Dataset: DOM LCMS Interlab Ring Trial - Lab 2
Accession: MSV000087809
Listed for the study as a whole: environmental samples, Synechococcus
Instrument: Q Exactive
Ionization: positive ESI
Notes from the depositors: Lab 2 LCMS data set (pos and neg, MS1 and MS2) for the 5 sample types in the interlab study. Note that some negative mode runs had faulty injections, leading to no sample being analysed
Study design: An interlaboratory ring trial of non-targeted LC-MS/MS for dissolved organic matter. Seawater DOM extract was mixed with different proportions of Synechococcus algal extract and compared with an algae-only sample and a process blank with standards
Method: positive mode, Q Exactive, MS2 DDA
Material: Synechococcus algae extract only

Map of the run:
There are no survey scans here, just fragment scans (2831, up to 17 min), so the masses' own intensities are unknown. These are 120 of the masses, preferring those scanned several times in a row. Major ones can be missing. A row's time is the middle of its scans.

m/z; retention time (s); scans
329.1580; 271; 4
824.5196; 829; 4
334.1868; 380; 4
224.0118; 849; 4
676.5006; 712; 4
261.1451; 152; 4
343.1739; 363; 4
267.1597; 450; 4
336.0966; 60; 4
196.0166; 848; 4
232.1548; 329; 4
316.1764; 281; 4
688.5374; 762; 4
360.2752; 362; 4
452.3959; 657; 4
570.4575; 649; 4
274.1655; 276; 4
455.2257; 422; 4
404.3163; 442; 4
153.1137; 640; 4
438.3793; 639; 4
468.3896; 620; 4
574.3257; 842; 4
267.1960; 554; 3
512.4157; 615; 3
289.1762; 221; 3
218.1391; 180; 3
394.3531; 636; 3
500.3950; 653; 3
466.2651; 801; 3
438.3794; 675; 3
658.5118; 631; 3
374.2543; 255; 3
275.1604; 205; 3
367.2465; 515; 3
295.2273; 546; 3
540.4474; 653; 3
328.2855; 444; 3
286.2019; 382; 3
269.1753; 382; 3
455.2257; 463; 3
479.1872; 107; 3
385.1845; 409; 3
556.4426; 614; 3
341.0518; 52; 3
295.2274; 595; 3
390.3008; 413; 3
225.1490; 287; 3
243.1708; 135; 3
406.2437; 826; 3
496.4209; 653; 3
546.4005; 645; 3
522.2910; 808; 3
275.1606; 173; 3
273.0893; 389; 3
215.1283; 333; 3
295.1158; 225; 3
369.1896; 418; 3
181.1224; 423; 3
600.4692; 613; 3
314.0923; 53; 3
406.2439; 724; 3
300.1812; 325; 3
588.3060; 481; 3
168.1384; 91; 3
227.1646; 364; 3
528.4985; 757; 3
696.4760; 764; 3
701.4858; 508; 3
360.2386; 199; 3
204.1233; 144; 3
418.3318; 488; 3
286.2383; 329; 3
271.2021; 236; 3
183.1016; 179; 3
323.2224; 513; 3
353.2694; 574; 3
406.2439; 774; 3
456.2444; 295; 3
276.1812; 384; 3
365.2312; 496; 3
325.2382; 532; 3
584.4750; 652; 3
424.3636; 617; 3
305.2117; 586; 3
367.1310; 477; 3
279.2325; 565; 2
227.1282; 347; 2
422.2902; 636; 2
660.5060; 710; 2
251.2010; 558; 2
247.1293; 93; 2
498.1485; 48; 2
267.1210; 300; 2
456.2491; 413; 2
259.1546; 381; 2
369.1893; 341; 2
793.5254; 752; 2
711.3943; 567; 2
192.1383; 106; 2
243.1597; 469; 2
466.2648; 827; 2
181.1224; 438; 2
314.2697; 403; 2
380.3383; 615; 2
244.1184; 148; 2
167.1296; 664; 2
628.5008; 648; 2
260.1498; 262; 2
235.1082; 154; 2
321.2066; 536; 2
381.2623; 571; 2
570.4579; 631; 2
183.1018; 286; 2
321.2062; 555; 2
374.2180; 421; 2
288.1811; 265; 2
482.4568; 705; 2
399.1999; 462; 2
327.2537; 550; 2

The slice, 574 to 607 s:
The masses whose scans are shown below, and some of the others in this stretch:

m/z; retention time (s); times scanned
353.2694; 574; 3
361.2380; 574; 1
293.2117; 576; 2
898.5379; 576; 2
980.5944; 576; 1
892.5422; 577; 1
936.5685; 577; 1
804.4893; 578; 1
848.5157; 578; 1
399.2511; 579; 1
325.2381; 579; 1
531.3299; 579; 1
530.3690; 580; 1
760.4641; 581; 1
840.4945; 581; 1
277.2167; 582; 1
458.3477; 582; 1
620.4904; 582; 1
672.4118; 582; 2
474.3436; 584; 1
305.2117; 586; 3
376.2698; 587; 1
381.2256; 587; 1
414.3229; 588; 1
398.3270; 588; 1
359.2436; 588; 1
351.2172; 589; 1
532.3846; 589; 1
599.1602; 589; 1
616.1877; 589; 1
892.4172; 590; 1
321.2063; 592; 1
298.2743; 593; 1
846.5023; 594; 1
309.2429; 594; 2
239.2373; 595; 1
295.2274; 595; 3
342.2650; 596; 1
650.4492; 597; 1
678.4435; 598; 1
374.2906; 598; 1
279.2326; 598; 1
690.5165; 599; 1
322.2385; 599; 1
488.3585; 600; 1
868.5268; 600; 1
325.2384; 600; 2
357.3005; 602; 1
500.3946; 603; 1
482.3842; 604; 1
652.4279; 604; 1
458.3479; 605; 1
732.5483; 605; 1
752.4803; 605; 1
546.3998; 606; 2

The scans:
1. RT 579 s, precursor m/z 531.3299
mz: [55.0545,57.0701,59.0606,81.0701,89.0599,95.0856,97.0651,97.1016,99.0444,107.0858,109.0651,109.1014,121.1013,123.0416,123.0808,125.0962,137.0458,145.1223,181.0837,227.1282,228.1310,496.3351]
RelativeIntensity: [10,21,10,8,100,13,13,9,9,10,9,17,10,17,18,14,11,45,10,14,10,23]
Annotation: Formula candidates: C27H43N6O5+, score 0.30. Small ions: 145.1223 C8H17O2+, 109.1014 C8H13+, 97.0651 C6H9O+, 89.0599 C4H9O2+, 57.0701 C4H9+. Possible markers: 89.0599 (polyethylene glycol unit).

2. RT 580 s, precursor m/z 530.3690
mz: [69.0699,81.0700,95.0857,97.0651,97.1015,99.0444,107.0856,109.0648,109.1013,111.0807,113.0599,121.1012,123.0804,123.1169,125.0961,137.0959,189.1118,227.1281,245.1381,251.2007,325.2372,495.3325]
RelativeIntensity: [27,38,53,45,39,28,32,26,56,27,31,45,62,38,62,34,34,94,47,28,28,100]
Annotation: Best ion formula, uncertain: C28H52NO8+. Another ion of the same compound would help confirm this.

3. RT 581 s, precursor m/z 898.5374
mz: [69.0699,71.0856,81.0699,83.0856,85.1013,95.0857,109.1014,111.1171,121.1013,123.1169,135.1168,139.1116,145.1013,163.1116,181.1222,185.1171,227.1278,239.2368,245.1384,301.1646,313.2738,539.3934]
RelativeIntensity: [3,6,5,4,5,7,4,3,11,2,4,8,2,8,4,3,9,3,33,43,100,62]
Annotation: Ion C43H80NO18+, likely [M+NH4]+ of C43H76O18; structure open.

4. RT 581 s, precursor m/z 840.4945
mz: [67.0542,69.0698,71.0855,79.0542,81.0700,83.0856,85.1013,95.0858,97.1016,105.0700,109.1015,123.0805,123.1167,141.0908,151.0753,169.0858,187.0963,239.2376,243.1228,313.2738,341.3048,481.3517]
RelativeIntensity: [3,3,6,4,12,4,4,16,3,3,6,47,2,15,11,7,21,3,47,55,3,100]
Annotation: Small ions: 141.0908 C8H13O2+, 109.1015 C8H13+, 95.0858 C7H11+, 81.0700 C6H9+, 71.0855 C5H11+.

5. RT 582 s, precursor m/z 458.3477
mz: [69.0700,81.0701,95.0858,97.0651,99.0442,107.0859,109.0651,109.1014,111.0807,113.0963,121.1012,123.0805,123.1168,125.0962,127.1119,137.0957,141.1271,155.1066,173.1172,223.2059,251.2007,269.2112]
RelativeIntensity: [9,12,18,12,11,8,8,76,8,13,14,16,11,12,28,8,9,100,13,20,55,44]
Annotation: Best ion formula, uncertain: C25H48NO6+.

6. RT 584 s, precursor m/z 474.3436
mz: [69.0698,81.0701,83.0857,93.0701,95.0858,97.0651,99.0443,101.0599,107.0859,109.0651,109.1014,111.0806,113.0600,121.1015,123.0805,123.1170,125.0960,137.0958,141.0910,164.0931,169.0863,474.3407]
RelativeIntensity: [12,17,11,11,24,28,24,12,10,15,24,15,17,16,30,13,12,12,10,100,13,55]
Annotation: Best ion formula, uncertain: C25H48NO7+.

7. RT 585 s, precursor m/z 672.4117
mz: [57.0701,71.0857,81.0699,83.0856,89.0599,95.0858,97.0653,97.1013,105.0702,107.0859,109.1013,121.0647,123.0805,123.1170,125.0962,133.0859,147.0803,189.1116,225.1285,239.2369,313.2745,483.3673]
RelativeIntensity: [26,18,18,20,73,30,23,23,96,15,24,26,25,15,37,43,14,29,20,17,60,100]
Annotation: Formula candidates: C38H58NO9+, score 0.65. Small ions: 133.0859 C6H13O3+, 105.0702 C8H9+, 95.0858 C7H11+, 89.0599 C4H9O2+, 57.0701 C4H9+. Possible markers: 133.0859 (polyethylene glycol unit), 89.0599 (polyethylene glycol unit).

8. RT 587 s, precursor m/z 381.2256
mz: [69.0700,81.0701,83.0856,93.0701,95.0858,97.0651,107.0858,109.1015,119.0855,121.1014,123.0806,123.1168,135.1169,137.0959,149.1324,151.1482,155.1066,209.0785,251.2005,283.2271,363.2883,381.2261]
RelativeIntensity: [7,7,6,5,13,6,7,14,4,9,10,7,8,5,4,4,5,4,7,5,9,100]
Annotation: Best ion formula, uncertain: C19H34NaO6+. Another ion of the same compound would help confirm this.

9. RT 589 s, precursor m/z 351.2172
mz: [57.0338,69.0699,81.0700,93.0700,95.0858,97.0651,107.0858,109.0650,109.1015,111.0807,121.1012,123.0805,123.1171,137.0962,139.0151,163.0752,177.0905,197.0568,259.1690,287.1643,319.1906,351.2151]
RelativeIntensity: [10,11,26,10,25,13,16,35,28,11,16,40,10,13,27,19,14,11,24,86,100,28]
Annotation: Ion C20H31O5+, likely [M+H]+ of C20H30O5; structure open.

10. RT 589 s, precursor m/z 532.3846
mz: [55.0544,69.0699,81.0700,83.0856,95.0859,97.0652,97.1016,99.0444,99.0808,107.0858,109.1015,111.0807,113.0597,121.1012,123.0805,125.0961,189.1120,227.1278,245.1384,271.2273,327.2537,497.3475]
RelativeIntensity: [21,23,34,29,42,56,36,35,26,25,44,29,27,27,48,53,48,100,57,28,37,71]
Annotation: Best ion formula, uncertain: C28H54NO8+.

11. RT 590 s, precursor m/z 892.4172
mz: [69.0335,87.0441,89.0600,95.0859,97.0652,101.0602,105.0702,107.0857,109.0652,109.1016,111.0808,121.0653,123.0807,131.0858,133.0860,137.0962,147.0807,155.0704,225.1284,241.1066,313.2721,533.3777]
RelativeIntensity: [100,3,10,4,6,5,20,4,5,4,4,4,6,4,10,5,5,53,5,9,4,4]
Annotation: Small ions: 155.0704 C8H11O3+, 133.0860 C6H13O3+, 105.0702 C8H9+, 89.0600 C4H9O2+, 69.0335 C4H5O+.

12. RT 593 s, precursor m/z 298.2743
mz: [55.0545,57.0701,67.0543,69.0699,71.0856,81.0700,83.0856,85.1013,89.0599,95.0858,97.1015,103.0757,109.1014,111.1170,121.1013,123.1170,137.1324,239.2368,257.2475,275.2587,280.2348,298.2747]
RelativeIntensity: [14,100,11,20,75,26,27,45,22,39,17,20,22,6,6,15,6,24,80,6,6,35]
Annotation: Ion formula C18H36NO2+; adduct and structure open.

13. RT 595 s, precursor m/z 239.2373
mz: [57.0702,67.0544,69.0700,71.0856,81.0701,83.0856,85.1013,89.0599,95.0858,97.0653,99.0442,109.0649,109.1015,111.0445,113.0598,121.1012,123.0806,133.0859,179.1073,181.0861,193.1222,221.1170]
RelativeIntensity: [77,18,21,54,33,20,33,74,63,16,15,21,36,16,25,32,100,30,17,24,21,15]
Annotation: Ion formula C16H31O+; adduct and structure open.

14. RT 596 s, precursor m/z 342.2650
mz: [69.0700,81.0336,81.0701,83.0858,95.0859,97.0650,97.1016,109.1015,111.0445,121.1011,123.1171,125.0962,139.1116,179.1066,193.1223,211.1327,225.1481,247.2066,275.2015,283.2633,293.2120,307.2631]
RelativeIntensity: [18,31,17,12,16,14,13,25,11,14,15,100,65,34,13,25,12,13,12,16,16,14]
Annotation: Ion C19H36NO4+, likely [M+NH4]+ of C19H32O4; structure open.

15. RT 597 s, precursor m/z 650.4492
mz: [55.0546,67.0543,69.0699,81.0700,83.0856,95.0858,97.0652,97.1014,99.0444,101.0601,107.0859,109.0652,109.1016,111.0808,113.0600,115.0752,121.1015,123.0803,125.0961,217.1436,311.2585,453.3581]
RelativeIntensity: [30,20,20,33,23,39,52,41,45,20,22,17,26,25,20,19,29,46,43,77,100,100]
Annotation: Formula candidates: C33H64NO11+, score 0.71. If right, neutral C33H60O11, [M+NH4]+. Small ions: 99.0444 C5H7O2+, 97.1014 C7H13+, 97.0652 C6H9O+, 95.0858 C7H11+, 81.0700 C6H9+.

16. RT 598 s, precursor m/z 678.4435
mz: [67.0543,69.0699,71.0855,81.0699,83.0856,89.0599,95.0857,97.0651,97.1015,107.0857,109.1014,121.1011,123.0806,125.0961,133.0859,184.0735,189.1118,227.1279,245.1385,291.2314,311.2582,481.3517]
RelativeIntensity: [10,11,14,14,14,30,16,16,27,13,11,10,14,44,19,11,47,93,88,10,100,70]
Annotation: Ion C34H64NO12+, likely [M+NH4]+ of C34H60O12; structure open.

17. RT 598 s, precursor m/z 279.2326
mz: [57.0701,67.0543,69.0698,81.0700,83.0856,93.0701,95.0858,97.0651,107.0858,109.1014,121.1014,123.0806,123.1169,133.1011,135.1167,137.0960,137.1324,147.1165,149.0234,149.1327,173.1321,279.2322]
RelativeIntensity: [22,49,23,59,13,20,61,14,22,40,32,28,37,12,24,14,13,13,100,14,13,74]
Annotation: Ion formula C18H31O2+; adduct and structure open. Class: Fatty Acyls.

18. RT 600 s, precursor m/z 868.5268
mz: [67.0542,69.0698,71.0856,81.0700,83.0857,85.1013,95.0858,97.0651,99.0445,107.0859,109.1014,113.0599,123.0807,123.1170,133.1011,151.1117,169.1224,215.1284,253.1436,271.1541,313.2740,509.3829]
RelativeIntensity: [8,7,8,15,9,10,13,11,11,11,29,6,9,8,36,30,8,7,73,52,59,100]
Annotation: Small ions: 151.1117 C10H15O+, 133.1011 C10H13+, 109.1014 C8H13+, 95.0858 C7H11+, 81.0700 C6H9+.

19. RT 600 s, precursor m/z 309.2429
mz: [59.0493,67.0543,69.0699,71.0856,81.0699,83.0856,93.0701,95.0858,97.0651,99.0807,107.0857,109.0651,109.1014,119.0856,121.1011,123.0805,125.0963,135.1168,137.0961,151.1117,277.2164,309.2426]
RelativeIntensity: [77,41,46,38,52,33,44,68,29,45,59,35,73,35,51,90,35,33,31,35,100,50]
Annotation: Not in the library, but it fragments like FA 18:3;O offset by +14.0157 = +CH2. Likely C19H32O3, observed as [M+H]+. Probably one more CH2 (methylated form or homolog); the site is not known. Treat the relationship as a lead only.

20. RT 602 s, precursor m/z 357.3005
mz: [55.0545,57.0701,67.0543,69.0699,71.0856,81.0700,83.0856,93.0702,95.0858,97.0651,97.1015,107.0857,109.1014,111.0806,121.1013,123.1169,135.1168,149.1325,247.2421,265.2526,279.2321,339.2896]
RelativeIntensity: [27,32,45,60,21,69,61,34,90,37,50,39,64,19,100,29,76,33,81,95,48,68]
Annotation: Ion formula C21H41O4+; adduct and structure open. Class: Glycerolipids.

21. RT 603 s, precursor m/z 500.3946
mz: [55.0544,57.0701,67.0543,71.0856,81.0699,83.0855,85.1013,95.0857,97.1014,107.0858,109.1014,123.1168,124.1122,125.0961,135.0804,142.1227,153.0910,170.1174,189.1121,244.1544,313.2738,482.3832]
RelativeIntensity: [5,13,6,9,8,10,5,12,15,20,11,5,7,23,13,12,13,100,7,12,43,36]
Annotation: Ion C28H54NO6+, likely [M+H]+ of C28H53NO6; structure open.

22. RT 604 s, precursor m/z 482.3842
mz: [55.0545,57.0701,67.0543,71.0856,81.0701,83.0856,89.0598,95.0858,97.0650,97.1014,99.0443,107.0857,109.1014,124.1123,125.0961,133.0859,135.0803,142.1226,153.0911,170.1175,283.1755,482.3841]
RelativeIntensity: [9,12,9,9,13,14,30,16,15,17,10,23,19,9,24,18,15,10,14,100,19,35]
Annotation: Appears at about the same time as scan 21, and together they fit one molecule, C28H53NO6, as [M+H]+ there and [M+H-H2O]+ here. That would make the ion C28H52NO5+.

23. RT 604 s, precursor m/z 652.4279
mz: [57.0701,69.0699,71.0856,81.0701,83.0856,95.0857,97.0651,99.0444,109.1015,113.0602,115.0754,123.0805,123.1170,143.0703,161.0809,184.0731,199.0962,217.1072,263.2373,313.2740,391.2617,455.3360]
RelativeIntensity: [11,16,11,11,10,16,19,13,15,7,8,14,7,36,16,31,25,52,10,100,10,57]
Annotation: Formula candidates: C32H62NO12+, score 0.74. If right, neutral C32H58O12, [M+NH4]+. Small ions: 143.0703 C7H11O3+, 109.1015 C8H13+, 97.0651 C6H9O+, 95.0857 C7H11+, 69.0699 C5H9+.

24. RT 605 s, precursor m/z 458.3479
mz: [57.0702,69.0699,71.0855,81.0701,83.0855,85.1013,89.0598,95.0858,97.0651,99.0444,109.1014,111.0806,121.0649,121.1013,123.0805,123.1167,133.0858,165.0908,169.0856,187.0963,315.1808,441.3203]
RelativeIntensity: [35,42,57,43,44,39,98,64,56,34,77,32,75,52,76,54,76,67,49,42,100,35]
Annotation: Best ion formula, uncertain: C25H48NO6+.

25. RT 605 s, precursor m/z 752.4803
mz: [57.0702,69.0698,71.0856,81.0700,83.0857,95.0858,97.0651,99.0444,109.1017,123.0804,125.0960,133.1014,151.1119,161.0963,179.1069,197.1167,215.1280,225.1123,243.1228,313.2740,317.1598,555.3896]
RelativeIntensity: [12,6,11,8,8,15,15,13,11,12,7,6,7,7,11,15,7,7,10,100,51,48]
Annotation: Formula candidates: C37H70NO14+, score 0.58. If right, neutral C37H66O14, [M+NH4]+. Small ions: 109.1017 C8H13+, 99.0444 C5H7O2+, 97.0651 C6H9O+, 95.0858 C7H11+, 57.0702 C4H9+.

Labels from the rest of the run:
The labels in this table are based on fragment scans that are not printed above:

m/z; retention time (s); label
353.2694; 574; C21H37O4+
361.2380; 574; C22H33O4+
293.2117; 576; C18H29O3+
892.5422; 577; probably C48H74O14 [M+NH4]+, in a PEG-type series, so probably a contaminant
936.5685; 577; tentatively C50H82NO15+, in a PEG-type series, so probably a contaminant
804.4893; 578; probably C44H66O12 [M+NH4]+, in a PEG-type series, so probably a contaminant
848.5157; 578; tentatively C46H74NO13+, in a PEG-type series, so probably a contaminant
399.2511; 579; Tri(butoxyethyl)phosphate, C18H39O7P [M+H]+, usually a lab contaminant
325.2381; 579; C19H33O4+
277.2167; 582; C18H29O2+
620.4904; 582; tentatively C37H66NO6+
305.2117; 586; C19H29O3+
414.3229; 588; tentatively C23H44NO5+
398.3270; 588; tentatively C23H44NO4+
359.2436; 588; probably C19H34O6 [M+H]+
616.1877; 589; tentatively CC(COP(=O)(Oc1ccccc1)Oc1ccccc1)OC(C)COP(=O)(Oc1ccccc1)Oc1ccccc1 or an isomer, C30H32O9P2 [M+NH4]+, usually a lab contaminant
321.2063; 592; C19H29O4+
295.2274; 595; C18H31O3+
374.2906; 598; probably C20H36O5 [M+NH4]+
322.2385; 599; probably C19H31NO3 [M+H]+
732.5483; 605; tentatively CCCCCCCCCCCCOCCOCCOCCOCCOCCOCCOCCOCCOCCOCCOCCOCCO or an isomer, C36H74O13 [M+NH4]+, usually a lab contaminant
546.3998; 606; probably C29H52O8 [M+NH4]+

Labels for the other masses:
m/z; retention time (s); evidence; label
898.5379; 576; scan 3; probably C43H76O18 [M+NH4]+
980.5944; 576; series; likely a PEG-type polymer or detergent, one of a series 44.026 Da apart in neutral mass
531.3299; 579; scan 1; unassigned
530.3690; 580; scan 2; tentatively C28H52NO8+
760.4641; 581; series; likely a PEG-type polymer or detergent, one of a series 44.026 Da apart in neutral mass
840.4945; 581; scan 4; unassigned
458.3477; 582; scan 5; tentatively C25H48NO6+
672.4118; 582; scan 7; unassigned
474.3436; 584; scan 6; tentatively C25H48NO7+
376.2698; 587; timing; probably [M+NH4]+ of the molecule that gives 359.2436 (C19H34O6)
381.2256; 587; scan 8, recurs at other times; tentatively C19H34NaO6+ (perhaps background, or a peak's tail)
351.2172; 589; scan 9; probably C20H30O5 [M+H]+
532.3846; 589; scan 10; tentatively C28H54NO8+
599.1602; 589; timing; probably [M+H]+ of the molecule that gives 616.1877 (C30H32O9P2), usually a lab contaminant
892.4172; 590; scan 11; unassigned
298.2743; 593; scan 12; C18H36NO2+
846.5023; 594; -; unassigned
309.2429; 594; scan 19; probably C19H32O3 [M+H]+
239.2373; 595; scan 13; C16H31O+
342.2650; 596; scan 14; probably C19H32O4 [M+NH4]+
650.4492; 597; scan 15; unassigned
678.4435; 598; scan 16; probably C34H60O12 [M+NH4]+
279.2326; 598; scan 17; C18H31O2+
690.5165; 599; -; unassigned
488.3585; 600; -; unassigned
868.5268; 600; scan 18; unassigned
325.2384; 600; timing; probably [M+H]+ of the molecule that gives 342.2650 (C19H32O4)
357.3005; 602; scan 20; C21H41O4+
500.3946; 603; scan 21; probably C28H53NO6 [M+H]+
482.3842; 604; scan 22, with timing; probably [M+H-H2O]+ of the molecule that gives 500.3946 (C28H53NO6)
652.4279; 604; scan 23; unassigned
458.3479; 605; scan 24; tentatively C25H48NO6+
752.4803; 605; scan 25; unassigned

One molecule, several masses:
- At 588 s, 2 masses probably come from one molecule, C19H34O6: 359.2436 [M+H]+ and 376.2698 [M+NH4]+.
- At 589 s, 2 masses probably come from one molecule, tentatively CC(COP(=O)(Oc1ccccc1)Oc1ccccc1)OC(C)COP(=O)(Oc1ccccc1)Oc1ccccc1 or an isomer (C30H32O9P2), usually a lab contaminant: 616.1877 [M+NH4]+ and 599.1602 [M+H]+.
- At 596 s, 2 masses probably come from one molecule, C19H32O4: 342.2650 [M+NH4]+ and 325.2384 [M+H]+.
- At 603 s, 2 masses probably come from one molecule, C28H53NO6: 500.3946 [M+H]+ and 482.3842 [M+H-H2O]+.